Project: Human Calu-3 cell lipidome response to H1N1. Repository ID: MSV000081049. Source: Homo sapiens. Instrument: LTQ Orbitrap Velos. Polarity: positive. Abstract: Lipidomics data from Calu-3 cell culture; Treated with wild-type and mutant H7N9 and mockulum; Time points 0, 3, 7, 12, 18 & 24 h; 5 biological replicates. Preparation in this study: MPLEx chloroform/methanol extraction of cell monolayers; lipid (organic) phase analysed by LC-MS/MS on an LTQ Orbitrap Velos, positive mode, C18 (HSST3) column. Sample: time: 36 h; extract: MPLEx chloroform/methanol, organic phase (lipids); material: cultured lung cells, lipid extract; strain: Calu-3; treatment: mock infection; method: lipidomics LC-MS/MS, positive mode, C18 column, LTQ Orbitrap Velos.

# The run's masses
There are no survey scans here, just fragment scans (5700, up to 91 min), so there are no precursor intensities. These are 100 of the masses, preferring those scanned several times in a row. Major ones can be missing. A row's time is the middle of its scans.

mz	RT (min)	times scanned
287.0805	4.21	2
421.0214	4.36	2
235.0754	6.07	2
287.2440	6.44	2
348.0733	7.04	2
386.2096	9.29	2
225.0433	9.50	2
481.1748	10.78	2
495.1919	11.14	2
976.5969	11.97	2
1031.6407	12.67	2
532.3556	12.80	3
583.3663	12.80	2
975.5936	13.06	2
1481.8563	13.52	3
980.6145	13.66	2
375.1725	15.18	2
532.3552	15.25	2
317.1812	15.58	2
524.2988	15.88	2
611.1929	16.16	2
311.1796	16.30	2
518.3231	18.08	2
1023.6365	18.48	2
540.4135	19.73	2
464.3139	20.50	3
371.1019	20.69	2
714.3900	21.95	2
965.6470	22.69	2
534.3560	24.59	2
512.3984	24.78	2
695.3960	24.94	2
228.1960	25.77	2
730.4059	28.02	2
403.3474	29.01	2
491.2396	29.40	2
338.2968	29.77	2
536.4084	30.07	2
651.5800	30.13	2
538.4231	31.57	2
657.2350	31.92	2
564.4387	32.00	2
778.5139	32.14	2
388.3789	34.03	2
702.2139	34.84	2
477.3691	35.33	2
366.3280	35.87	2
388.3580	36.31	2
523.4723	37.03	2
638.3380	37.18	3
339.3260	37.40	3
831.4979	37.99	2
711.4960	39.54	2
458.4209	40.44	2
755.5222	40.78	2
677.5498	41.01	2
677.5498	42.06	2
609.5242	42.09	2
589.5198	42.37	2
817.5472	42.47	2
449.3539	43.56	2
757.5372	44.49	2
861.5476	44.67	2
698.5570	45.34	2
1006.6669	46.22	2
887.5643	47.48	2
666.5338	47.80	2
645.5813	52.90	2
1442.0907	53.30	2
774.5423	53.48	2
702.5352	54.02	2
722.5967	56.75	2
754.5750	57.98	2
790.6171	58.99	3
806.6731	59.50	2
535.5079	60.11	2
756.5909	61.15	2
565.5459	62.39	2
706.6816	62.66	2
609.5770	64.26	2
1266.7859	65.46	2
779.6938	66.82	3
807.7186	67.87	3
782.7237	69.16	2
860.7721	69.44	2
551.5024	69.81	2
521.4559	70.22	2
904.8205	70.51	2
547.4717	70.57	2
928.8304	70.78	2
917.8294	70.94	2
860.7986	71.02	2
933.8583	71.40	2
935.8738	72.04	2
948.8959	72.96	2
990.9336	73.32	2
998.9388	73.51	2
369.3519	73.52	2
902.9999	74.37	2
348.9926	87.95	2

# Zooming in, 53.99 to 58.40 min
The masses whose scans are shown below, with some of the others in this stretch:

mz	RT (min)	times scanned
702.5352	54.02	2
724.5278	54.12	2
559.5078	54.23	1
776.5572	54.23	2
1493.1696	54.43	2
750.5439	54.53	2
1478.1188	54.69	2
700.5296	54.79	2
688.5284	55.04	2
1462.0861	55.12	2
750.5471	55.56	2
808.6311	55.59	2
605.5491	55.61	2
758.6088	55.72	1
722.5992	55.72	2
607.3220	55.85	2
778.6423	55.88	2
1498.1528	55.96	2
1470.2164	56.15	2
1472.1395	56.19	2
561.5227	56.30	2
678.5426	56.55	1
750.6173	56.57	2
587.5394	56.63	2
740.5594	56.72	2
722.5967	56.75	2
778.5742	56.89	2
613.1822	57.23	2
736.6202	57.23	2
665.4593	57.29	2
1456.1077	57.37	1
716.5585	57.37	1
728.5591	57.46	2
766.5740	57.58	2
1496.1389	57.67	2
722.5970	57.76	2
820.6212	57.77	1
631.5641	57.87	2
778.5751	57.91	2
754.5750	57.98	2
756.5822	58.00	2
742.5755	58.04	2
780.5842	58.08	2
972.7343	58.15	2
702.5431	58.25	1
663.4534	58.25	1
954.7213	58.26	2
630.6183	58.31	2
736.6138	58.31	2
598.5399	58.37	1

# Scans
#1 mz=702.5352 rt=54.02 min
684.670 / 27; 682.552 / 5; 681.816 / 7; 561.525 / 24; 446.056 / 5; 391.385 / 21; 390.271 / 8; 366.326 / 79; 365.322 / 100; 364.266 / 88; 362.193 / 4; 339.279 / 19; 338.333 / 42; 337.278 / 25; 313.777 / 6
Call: Tentative composition C39H75NO7P+. The selected precursor is its M+2 isotope peak.

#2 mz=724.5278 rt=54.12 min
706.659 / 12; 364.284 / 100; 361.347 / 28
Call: Ion formula C41H75NO7P+; adduct and structure open. A better scan would help confirm this.
Peak assignments: m/z 361.347 C25H45O+ | m/z 364.284 C22H38NO3+

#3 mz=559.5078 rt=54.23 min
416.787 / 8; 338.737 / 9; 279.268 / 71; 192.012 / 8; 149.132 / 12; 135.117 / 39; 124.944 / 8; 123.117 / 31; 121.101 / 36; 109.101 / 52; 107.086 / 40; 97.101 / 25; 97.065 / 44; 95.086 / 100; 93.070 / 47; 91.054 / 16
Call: Formula C37H66O3 ([M+H]+), rings plus double bonds: 5. No structure assigned.
Peak assignments: m/z 91.054 C7H7+ | m/z 93.070 C7H9+ | m/z 95.086 C7H11+ | m/z 97.065 C6H9O+ | m/z 97.101 C7H13+ | m/z 107.086 C8H11+ | m/z 109.101 C8H13+ | m/z 121.101 C9H13+ | m/z 123.117 C9H15+ | m/z 135.117 C10H15+ | m/z 149.132 C11H17+ | m/z 279.268 C19H35O+

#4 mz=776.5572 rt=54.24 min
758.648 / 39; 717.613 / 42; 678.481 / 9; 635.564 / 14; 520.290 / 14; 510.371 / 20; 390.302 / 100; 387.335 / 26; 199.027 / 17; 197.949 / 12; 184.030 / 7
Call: Tentative composition C45H79NO7P+.
Peak assignments: m/z 390.302 C24H40NO3+ | m/z 510.371 C29H53NO4P+ | m/z 635.564 C43H73NO2+•

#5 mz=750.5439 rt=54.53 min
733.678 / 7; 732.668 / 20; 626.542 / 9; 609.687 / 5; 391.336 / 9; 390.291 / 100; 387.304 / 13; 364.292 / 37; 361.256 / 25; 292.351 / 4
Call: Tentative composition C43H77NO7P+.
Peak assignments: m/z 387.304 C29H39+ | m/z 391.336 C29H43+

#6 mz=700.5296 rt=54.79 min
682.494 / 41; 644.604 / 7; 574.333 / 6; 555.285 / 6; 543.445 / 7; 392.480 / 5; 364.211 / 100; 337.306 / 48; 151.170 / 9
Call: Ion formula C39H75NO7P+; adduct and structure open. A better scan would help confirm this.

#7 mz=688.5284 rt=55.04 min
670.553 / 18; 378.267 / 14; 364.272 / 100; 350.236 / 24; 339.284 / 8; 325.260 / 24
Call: A weak lead: PE 33:0, C38H76NO8P, [M+H-H2O]+.

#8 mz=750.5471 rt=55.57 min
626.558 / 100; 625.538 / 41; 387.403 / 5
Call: Ion formula C43H77NO7P+; adduct and structure open. A better scan would help confirm this.

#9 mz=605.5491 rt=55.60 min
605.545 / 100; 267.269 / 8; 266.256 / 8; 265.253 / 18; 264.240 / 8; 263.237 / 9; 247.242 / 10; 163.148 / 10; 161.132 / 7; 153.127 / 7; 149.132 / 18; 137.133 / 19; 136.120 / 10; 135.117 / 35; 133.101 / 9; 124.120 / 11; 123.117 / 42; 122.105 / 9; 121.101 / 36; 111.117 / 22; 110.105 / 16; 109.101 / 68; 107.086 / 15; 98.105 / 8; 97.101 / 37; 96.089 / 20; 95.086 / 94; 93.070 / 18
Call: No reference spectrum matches. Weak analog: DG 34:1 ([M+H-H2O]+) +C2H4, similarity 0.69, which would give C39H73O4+. Formula candidates: C39H73O4+ 0.53. Under C39H73O4+: fragment formulas: 267.269 C18H35O+, 265.253 C18H33O+, 263.237 C18H31O+, 247.242 C18H31+, 163.148 C12H19+, 161.132 C12H17+, 153.127 C10H17O+, 149.132 C11H17+, 137.133 C10H17+, 135.117 C10H15+, 133.101 C10H13+, 123.117 C9H15+, 121.101 C9H13+, 111.117 C8H15+, 109.101 C8H13+, 107.086 C8H11+, 97.101 C7H13+, 95.086 C7H11+, 93.070 C7H9+.

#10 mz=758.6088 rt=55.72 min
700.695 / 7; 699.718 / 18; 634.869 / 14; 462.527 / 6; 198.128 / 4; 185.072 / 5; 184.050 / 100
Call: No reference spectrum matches. Formula candidates: C43H85NO7P+ 0.11.

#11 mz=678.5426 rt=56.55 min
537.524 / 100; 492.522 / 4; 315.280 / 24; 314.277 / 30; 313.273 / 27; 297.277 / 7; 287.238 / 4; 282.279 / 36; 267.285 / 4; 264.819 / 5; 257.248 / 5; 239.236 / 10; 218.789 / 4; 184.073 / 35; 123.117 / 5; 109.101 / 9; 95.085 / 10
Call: Ion formula C37H77NO7P+; adduct and structure open. Likely class: Glycerophospholipids.
Peak assignments: m/z 95.085 C7H11+ | m/z 109.101 C8H13+ | m/z 123.117 C9H15+ | m/z 184.073 C5H15NO4P+ | m/z 239.236 C16H31O+ | m/z 257.248 C16H33O2+ | m/z 282.279 C18H36NO+ | m/z 287.238 C20H31O+ | m/z 297.277 C19H37O2+ | m/z 313.273 C19H37O3+ | m/z 537.524 C35H69O3+ loss of C2H8NO4P

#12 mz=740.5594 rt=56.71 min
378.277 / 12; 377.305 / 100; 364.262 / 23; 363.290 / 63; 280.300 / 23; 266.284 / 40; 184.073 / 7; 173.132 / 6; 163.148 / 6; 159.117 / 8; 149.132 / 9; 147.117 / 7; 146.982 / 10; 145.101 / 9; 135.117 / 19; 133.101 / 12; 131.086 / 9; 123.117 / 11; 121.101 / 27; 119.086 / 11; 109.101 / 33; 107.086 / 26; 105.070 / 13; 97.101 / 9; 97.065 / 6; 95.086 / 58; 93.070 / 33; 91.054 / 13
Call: Ion formula C42H79NO7P+; adduct and structure open.
Peak assignments: m/z 91.054 C7H7+ | m/z 93.070 C7H9+ | m/z 95.086 C7H11+ | m/z 97.065 C6H9O+ | m/z 97.101 C7H13+ | m/z 105.070 C8H9+ | m/z 107.086 C8H11+ | m/z 109.101 C8H13+ | m/z 119.086 C9H11+ | m/z 121.101 C9H13+ | m/z 123.117 C9H15+ | m/z 131.086 C10H11+ | m/z 133.101 C10H13+ | m/z 135.117 C10H15+ | m/z 145.101 C11H13+ | m/z 147.117 C11H15+ | m/z 149.132 C11H17+ | m/z 159.117 C12H15+ | m/z 163.148 C12H19+ | m/z 173.132 C13H17+ | m/z 184.073 C5H15NO4P+ | m/z 266.284 C18H36N+ | m/z 280.300 C19H38N+ | m/z 363.290 C23H39O3+ | m/z 377.305 C24H41O3+ | m/z 378.277 C19H41NO4P+

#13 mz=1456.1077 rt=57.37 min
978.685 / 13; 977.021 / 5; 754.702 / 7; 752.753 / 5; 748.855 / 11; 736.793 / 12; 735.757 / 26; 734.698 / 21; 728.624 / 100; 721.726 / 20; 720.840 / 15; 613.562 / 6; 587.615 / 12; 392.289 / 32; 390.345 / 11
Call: Ion formula C82H157N2O14P2+; adduct and structure open. Another ion of the same compound would help confirm this. Some main peaks are unassigned, so the spectrum may be mixed.

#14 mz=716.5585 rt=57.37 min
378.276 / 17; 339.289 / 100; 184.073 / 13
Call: Ion formula C40H79NO7P+; adduct and structure open.
Peak assignments: m/z 184.073 C5H15NO4P+ | m/z 339.289 C21H39O3+ | m/z 378.276 C19H41NO4P+

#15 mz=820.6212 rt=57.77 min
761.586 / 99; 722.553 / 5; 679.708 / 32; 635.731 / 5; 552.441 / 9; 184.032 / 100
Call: Tentative composition C48H87NO7P+.
Peak assignments: m/z 761.586 C46H82O6P+ loss of C2H5NO

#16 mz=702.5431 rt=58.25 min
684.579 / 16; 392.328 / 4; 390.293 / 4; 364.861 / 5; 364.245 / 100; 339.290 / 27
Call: Tentative composition C39H77NO7P+. A better scan would help confirm this.

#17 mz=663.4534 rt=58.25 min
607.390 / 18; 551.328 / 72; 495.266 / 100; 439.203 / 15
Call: Likely Tris(2,4-di-tert-butylphenyl)phosphate, CC(C)(C)c1ccc(OP(=O)(Oc2ccc(C(C)(C)C)cc2C(C)(C)C)Oc2ccc(C(C)(C)C)cc2C(C)(C)C)c(C(C)(C)C)c1 (C42H63O4P, [M+H]+).
Structure candidates for C42H63O4P [M+H]+, most likely first: Tris(2,4-di-tert-butylphenyl)phosphate, CC(C)(C)c1ccc(OP(=O)(Oc2ccc(C(C)(C)C)cc2C(C)(C)C)Oc2ccc(C(C)(C)C)cc2C(C)(C)C)c(C(C)(C)C)c1, p=80% | tris(3,5-ditert-butylphenyl) phosphate, CC(C)(C)c1cc(OP(=O)(Oc2cc(C(C)(C)C)cc(C(C)(C)C)c2)Oc2cc(C(C)(C)C)cc(C(C)(C)C)c2)cc(C(C)(C)C)c1, p=4% | other, p=16%
Peak assignments: m/z 439.203 C26H32O4P+ | m/z 495.266 C30H40O4P+ loss of C12H24 | m/z 551.328 C34H48O4P+ loss of C8H16 | m/z 607.390 C38H56O4P+ loss of C4H8

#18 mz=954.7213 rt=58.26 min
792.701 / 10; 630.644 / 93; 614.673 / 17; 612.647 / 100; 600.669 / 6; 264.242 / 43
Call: Ion formula C54H100NO12+; adduct and structure open. A better scan would help confirm this.

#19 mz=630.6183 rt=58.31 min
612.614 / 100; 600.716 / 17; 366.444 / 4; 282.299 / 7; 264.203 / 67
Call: Ion formula C42H80NO2+; adduct and structure open. A better scan would help confirm this.

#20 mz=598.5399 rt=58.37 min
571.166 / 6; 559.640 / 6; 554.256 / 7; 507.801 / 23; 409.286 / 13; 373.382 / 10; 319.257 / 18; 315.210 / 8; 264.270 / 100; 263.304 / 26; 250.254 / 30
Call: Tentative composition C36H72NO5+.

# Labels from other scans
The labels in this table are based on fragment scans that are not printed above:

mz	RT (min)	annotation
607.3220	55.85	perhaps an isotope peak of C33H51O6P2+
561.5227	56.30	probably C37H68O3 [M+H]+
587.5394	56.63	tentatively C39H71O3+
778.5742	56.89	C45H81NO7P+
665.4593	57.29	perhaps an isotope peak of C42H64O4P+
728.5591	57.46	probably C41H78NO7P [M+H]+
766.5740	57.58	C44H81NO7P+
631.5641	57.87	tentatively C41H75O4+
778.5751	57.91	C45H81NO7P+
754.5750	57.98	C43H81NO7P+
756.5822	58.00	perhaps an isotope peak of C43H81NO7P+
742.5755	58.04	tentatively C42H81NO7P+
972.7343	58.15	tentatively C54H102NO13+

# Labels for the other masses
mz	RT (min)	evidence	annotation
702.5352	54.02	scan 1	perhaps an isotope peak of C39H75NO7P+
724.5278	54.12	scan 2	probably C41H75NO7P+
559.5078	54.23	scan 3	probably C37H66O3 [M+H]+
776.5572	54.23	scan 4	tentatively C45H79NO7P+
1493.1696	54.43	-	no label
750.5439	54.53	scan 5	tentatively C43H77NO7P+
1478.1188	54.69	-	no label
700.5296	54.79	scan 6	probably C39H75NO7P+
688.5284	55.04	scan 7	tentatively PE 33:0, C38H76NO8P [M+H-H2O]+
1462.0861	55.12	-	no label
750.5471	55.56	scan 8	probably C43H77NO7P+
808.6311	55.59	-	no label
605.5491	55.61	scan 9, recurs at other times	no label (perhaps background, or a peak's tail)
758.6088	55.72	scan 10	no label
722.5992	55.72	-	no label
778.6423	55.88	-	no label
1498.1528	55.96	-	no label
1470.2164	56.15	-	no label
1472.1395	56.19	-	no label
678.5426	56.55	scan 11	C37H77NO7P+
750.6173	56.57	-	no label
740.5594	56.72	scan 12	C42H79NO7P+
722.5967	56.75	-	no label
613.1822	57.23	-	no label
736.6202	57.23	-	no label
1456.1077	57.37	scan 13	probably C82H157N2O14P2+ (the spectrum may be mixed)
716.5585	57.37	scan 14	C40H79NO7P+
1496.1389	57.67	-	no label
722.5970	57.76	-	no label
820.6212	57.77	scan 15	tentatively C48H87NO7P+
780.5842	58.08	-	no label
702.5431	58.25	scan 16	tentatively C39H77NO7P+
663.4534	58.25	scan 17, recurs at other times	likely Tris(2,4-di-tert-butylphenyl)phosphate, C42H63O4P [M+H]+, usually a lab contaminant (perhaps background, or a peak's tail)
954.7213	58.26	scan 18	probably C54H100NO12+
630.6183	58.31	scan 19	probably C42H80NO2+
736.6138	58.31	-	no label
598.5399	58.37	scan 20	tentatively C36H72NO5+